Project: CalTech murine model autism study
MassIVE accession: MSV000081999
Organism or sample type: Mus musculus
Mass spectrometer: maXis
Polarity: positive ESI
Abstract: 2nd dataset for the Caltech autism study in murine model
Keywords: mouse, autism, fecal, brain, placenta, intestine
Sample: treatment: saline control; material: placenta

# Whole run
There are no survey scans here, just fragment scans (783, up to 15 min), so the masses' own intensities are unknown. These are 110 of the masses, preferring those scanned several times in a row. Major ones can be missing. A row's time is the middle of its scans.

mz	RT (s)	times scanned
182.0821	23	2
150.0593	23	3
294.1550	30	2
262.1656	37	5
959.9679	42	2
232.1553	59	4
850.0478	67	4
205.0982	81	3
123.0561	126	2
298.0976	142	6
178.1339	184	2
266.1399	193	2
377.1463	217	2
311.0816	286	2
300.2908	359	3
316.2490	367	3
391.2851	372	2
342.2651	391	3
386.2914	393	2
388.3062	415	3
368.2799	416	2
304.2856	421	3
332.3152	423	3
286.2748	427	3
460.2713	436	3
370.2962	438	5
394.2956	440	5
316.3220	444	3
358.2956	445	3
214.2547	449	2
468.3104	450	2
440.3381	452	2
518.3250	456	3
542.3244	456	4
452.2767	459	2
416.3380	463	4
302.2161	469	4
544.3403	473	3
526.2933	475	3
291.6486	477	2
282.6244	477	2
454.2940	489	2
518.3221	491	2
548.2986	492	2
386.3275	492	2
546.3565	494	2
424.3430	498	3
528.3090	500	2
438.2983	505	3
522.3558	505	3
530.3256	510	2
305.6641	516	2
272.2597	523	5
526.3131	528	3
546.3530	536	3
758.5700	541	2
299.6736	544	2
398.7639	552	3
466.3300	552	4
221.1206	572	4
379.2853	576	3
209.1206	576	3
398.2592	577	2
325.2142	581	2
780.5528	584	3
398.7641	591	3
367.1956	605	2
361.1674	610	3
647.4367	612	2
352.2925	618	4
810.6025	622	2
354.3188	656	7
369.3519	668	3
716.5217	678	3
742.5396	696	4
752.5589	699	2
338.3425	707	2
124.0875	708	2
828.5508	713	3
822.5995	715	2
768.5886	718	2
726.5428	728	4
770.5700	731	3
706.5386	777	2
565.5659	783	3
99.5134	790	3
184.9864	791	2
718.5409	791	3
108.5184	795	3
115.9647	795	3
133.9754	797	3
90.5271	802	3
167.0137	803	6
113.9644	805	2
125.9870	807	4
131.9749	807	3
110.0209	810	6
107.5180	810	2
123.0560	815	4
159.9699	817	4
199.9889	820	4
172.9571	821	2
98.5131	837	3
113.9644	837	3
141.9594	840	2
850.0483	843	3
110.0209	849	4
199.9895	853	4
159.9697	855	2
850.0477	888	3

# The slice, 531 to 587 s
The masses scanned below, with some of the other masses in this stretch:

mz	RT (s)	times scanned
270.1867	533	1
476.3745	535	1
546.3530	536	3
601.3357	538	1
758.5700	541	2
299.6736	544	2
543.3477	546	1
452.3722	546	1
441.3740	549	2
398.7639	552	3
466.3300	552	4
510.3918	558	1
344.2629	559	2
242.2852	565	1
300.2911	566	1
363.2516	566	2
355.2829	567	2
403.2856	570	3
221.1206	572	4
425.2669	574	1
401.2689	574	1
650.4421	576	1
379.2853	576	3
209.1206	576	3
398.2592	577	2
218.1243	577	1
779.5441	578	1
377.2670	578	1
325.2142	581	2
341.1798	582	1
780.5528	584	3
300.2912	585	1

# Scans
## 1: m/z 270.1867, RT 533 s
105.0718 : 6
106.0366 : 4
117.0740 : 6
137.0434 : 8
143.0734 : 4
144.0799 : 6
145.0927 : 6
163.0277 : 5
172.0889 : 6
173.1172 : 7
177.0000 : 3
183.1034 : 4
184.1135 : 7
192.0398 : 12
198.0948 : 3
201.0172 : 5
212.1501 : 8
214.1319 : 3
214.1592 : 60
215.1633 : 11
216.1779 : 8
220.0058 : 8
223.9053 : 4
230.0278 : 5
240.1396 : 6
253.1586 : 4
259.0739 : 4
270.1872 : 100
Best ion formula, uncertain: C18H24NO+.

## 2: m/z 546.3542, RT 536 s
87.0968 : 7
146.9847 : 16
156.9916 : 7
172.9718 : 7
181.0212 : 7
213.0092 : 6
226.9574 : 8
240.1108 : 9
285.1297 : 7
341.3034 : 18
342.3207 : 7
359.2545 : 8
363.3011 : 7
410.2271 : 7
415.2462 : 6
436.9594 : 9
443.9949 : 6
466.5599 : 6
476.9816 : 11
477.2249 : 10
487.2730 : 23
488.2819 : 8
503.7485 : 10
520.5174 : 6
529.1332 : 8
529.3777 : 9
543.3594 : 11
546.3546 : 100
Best ion formula, uncertain: C26H54NNaO7P+.

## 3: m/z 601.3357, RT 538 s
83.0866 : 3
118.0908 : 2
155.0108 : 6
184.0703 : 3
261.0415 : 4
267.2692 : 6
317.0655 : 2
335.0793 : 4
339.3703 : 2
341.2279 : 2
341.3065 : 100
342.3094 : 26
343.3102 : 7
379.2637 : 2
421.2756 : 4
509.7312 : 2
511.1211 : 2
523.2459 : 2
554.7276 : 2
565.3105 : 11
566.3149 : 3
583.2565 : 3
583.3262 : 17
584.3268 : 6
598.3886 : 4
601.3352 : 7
Probably LPI 18:0, C27H53O12P, as [M+H]+. This scan alone may not settle the call. Estimated probability 0.79.
Annotated peaks:
  m/z 155.0108 C3H8O5P+
  m/z 261.0415 C13H9O6+
  m/z 267.2692 C18H35O+
  m/z 341.3065 C21H41O3+
  m/z 421.2756 C21H42O6P+
  m/z 583.3262 C27H52O11P+ loss of H2O
  m/z 601.3352 C27H54O12P+ (precursor)

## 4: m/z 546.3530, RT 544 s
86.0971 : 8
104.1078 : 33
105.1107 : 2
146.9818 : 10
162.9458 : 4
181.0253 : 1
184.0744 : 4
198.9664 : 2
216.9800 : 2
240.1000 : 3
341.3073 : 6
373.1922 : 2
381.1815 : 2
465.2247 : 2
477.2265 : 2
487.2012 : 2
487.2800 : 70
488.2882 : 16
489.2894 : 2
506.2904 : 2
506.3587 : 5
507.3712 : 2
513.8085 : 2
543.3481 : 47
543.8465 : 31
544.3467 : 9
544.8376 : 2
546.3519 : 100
Losses from the precursor: C3H9N to 487.2800. Low-mass fragments fit 104.1078 C5H14NO+, 86.0971 C5H12N+. Often a marker: 104.1078 (choline); isomers are possible.

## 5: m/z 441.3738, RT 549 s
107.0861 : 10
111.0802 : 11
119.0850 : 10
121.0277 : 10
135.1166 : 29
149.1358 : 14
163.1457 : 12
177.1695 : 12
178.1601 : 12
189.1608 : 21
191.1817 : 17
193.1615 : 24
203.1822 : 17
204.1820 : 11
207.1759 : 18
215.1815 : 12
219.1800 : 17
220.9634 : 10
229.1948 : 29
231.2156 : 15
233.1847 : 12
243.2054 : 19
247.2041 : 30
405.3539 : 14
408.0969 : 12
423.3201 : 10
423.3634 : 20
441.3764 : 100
Composition C30H49O2+; not identified further.

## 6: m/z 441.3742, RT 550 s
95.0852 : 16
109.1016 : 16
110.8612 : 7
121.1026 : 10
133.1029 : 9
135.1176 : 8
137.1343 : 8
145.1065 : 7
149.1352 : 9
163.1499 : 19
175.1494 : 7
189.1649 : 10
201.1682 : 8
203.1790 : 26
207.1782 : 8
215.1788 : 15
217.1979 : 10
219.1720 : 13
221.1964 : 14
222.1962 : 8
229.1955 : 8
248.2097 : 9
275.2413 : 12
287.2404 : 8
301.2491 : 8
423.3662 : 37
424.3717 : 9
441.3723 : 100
Composition C30H49O2+; not identified further.

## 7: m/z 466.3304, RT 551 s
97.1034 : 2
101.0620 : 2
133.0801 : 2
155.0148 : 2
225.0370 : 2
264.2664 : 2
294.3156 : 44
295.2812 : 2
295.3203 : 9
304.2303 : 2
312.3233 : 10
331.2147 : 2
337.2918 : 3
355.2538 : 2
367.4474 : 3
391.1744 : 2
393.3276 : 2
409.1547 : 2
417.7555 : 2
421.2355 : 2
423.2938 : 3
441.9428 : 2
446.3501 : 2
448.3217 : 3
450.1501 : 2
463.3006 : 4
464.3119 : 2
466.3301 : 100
Probably LPE O-18:1, C23H48NO6P, as [M+H]+. Estimated probability 0.76.
Annotated peaks:
  m/z 294.3156 C20H40N+
  m/z 448.3217 C23H47NO5P+ loss of H2O
  m/z 466.3301 C23H49NO6P+ (precursor)

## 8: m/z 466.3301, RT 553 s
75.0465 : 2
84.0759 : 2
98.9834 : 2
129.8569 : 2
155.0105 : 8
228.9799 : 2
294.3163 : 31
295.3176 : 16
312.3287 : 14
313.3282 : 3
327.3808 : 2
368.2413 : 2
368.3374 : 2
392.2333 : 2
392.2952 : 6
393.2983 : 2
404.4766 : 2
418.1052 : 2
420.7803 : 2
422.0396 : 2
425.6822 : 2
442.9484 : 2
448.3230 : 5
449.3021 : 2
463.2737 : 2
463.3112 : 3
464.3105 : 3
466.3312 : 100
Tentatively the lipid LPE O-18:1 (C23H48NO6P, [M+H]+). This scan alone may not settle the call. Estimated probability 0.55.
Annotated peaks:
  m/z 155.0105 C3H8O5P+
  m/z 294.3163 C20H40N+
  m/z 312.3287 C20H42NO+
  m/z 392.2952 C20H43NO4P+ loss of C3H6O2
  m/z 448.3230 C23H47NO5P+ loss of H2O
  m/z 466.3312 C23H49NO6P+ (precursor)

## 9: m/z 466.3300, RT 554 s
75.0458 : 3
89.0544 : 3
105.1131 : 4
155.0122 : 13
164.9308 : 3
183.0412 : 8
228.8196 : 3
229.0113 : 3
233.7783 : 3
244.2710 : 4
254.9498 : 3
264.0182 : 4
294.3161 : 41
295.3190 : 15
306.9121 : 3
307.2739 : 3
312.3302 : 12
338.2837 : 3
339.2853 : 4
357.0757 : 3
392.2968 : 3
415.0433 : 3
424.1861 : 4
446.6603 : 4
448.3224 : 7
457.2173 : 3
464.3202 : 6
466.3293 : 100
Tentatively the lipid LPE O-18:1 (C23H48NO6P, [M+H]+). Estimated probability 0.59.
Annotated peaks:
  m/z 155.0122 C3H8O5P+
  m/z 294.3161 C20H40N+
  m/z 338.2837 C17H41NO3P+
  m/z 392.2968 C20H43NO4P+ loss of C3H6O2
  m/z 448.3224 C23H47NO5P+ loss of H2O
  m/z 466.3293 C23H49NO6P+ (precursor)

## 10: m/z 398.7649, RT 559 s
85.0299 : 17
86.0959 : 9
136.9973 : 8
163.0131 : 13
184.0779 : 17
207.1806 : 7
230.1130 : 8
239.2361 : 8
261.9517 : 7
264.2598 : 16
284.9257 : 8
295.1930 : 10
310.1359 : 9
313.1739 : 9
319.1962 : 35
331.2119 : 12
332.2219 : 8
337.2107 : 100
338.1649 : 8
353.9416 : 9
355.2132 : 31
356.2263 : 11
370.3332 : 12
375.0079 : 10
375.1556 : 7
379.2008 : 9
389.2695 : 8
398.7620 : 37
Low-mass fragments fit 86.0959 C5H12N+, 85.0299 C4H5O2+.

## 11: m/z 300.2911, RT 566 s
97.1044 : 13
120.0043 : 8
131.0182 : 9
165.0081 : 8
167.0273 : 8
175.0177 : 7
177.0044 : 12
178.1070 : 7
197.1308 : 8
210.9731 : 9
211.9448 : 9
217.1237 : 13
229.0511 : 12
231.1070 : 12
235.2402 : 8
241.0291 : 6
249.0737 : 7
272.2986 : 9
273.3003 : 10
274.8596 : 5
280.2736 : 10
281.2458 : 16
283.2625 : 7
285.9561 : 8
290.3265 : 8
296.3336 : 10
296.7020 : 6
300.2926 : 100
Best ion formula, uncertain: C18H38NO2+.

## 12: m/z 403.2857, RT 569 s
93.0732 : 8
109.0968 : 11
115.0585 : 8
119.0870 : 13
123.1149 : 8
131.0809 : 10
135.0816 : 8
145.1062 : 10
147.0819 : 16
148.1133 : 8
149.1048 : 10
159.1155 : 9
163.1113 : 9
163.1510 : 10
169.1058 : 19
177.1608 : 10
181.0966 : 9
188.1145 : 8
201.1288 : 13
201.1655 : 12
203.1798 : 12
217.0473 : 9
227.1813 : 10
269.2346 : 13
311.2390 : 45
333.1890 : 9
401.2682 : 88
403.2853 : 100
Best ion formula, uncertain: C25H39O4+.

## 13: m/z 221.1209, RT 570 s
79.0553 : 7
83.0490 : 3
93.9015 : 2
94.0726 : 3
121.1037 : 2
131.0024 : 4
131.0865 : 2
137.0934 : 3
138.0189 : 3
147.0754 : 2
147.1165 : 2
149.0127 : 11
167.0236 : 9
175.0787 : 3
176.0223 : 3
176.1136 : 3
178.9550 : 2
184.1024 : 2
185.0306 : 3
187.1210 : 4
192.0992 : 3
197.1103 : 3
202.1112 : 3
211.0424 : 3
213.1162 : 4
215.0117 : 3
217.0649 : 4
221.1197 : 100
Losses from the precursor: C2H6O to 175.0787.

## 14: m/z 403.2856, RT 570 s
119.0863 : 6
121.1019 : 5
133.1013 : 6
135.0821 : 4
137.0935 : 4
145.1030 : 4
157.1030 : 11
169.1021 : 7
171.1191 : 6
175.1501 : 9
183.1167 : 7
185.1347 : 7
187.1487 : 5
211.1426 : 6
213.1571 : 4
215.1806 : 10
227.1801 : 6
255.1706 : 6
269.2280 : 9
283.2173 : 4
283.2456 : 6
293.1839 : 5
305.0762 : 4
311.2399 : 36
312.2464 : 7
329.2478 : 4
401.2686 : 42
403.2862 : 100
Best ion formula, uncertain: C25H39O4+. Estimated probability 0.79.
Annotated peaks:
  m/z 119.0863 C9H11+
  m/z 121.1019 C9H13+
  m/z 133.1013 C10H13+
  m/z 135.0821 C9H11O+
  m/z 145.1030 C11H13+
  m/z 157.1030 C12H13+
  m/z 169.1021 C13H13+
  m/z 175.1501 C13H19+
  m/z 185.1347 C14H17+
  m/z 187.1487 C14H19+
  m/z 215.1806 C16H23+
  m/z 227.1801 C17H23+
  m/z 269.2280 C20H29+
  m/z 311.2399 C22H31O+ loss of C3H8O3
  m/z 312.2464 C22H32O+•
  m/z 329.2478 C22H33O2+ loss of C3H6O2
  m/z 403.2862 C25H39O4+ (precursor)
Ranked candidates for C25H38O4 [M+H]+:
  0.05 fusarielin A, CC=C(C)C1C(C=CC=C(C)C(O)C(C)CO)C2CC3OC3(C)CC2C2OC21C
  0.04 CCC1CC(OC(C)=O)C2(C)CCC3C(CC=C4CC(OC(C)=O)CCC43C)C12
  0.04 CCC(=O)OC1CCC2C3CCC45CC6(O)CC(CC(C6)C4(C)C3CCC12C)O5
  0.87 not listed

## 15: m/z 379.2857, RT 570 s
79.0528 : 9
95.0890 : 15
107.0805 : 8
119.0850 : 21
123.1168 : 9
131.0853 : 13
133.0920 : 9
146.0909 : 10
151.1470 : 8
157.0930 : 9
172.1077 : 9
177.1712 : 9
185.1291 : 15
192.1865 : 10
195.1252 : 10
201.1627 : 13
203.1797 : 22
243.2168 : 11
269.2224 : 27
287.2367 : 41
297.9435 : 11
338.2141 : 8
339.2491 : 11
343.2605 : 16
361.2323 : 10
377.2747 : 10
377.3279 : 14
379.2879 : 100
Best ion formula, uncertain: C23H39O4+.

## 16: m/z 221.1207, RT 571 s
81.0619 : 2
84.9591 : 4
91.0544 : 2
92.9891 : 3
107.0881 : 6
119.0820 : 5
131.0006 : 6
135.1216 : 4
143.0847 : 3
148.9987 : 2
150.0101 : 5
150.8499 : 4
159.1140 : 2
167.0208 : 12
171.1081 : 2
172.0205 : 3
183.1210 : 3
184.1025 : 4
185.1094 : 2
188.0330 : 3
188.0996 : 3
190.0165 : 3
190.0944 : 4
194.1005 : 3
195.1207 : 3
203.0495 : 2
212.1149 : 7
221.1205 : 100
Losses from the precursor: C3H2O3 to 135.1216.

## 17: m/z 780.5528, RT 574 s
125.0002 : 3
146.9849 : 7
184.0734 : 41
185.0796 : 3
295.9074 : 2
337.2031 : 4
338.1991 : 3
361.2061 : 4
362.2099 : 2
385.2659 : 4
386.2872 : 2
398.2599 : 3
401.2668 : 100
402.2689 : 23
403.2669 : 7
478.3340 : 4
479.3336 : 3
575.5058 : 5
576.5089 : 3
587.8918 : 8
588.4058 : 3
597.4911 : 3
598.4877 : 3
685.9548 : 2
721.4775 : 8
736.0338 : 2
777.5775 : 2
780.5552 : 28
C44H79NO8P+; most likely C44H78NO8P as [M+H]+. No structure assigned. Estimated probability 0.89.
Annotated peaks:
  m/z 146.9849 C4H4O4P+
  m/z 184.0734 C5H15NO4P+
  m/z 401.2668 C18H42O7P+
  m/z 403.2669 C28H35O2+
  m/z 575.5058 C37H67O4+
  m/z 780.5552 C44H79NO8P+ (precursor)

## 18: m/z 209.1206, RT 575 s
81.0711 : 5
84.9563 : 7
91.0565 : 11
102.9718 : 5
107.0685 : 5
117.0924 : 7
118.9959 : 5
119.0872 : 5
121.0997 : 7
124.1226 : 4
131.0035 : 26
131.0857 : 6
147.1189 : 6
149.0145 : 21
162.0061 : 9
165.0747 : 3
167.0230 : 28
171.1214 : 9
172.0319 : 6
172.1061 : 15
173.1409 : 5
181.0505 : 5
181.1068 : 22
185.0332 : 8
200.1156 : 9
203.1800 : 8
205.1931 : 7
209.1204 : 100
Low-mass fragments fit 119.0872 C9H11+, 117.0924 C6H13O2+.

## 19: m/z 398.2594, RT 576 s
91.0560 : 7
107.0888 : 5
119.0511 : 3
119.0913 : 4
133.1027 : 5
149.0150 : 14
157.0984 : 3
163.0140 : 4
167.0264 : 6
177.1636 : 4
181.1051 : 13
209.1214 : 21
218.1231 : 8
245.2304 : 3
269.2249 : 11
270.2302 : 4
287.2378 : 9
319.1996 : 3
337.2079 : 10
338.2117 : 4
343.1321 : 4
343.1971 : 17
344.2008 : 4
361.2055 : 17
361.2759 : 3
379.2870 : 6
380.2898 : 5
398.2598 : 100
Low-mass fragments fit 133.1027 C10H13+.

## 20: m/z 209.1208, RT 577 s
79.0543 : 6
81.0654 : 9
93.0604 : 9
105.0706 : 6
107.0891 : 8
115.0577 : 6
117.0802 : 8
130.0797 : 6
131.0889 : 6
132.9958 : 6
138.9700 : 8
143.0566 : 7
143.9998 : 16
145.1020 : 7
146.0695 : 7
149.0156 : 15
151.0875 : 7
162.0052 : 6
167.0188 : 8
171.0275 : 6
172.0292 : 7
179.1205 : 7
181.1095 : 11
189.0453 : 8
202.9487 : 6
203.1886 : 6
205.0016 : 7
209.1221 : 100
No annotation.

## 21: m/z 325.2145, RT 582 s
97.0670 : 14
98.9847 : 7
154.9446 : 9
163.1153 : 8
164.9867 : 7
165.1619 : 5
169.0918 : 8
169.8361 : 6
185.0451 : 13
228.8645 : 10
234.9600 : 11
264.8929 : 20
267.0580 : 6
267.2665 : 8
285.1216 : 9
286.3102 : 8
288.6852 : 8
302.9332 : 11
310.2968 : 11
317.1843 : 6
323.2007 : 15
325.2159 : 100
Best ion formula, uncertain: C20H30NaO2+. Another ion of the same compound would help confirm this.

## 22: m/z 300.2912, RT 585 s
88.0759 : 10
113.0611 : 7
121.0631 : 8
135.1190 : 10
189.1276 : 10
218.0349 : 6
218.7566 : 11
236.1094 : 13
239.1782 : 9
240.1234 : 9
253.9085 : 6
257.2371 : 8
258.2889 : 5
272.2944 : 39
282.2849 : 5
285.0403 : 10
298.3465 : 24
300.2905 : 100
C18H38NO2+; most likely C18H37NO2 as [M+H]+. No structure assigned.

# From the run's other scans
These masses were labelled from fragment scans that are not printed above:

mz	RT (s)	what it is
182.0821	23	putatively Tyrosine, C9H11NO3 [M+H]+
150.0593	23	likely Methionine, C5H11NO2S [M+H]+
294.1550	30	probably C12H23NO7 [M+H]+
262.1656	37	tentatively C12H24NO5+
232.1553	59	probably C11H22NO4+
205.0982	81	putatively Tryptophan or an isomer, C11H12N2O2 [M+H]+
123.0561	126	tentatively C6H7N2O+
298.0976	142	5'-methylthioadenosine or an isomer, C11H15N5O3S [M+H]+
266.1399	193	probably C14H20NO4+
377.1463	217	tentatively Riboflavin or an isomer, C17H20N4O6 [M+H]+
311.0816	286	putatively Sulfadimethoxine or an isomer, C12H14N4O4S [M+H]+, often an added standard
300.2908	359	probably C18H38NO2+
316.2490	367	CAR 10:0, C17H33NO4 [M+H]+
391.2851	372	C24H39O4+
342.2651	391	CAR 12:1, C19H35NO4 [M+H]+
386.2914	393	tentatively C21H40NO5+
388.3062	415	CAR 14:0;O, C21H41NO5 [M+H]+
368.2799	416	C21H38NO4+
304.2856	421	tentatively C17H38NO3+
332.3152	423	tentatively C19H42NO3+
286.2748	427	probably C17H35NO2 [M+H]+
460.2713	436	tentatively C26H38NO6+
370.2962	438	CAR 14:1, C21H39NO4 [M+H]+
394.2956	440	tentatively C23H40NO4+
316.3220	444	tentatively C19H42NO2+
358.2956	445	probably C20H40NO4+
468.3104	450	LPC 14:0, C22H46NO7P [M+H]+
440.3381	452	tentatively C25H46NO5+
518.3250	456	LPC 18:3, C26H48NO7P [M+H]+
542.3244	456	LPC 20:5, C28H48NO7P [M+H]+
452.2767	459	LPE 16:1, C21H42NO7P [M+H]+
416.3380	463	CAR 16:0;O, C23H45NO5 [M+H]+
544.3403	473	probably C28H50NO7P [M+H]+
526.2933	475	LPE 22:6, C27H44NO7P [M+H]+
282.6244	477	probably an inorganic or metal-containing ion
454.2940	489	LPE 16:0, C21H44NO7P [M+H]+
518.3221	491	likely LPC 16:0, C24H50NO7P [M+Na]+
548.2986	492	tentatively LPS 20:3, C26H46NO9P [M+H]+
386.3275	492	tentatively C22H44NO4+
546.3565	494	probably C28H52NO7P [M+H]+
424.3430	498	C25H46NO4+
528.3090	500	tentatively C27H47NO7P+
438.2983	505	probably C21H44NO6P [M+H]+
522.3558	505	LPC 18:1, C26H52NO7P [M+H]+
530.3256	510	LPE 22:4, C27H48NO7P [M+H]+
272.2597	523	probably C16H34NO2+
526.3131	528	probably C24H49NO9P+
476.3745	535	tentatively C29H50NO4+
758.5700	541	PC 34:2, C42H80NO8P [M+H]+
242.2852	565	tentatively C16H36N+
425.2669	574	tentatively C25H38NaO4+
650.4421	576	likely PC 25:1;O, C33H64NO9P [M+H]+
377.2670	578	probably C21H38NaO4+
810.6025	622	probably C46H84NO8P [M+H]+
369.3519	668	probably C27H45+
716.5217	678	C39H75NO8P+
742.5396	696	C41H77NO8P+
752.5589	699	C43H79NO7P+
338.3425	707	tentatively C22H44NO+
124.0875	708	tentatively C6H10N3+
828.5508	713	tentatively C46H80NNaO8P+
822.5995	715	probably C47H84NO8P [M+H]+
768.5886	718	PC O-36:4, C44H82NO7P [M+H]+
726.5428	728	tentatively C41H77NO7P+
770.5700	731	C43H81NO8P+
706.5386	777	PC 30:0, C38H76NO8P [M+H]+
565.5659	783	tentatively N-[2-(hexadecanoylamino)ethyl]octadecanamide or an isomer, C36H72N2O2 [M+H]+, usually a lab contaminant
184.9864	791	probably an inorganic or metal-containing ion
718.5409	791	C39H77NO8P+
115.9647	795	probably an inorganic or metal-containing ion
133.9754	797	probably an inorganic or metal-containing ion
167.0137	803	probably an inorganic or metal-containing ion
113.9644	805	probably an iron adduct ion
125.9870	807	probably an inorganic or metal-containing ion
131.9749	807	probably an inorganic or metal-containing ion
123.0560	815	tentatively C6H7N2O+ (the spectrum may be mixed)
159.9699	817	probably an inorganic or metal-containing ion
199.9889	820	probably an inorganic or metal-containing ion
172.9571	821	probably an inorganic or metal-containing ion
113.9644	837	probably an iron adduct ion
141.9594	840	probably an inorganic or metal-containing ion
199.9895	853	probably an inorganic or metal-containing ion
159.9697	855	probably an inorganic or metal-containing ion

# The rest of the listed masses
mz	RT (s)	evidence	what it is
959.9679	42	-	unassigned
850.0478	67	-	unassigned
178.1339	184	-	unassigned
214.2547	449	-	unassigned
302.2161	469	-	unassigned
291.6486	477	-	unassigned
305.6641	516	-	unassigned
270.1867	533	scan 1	tentatively C18H24NO+
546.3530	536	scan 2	tentatively C26H54NNaO7P+
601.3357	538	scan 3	likely LPI 18:0, C27H53O12P [M+H]+
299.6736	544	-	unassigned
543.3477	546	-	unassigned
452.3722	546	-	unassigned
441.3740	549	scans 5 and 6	probably C30H49O2+
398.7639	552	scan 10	unassigned
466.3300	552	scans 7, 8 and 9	likely LPE O-18:1, C23H48NO6P [M+H]+
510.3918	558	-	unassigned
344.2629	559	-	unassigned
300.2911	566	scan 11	tentatively C18H38NO2+
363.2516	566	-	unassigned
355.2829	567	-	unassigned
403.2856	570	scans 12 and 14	tentatively C25H39O4+
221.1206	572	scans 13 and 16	unassigned
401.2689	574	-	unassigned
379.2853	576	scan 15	tentatively C23H39O4+
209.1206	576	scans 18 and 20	unassigned
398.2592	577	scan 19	unassigned
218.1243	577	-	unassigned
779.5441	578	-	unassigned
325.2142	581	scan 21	tentatively C20H30NaO2+
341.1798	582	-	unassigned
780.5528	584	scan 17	probably C44H78NO8P [M+H]+
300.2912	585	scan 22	probably C18H37NO2 [M+H]+
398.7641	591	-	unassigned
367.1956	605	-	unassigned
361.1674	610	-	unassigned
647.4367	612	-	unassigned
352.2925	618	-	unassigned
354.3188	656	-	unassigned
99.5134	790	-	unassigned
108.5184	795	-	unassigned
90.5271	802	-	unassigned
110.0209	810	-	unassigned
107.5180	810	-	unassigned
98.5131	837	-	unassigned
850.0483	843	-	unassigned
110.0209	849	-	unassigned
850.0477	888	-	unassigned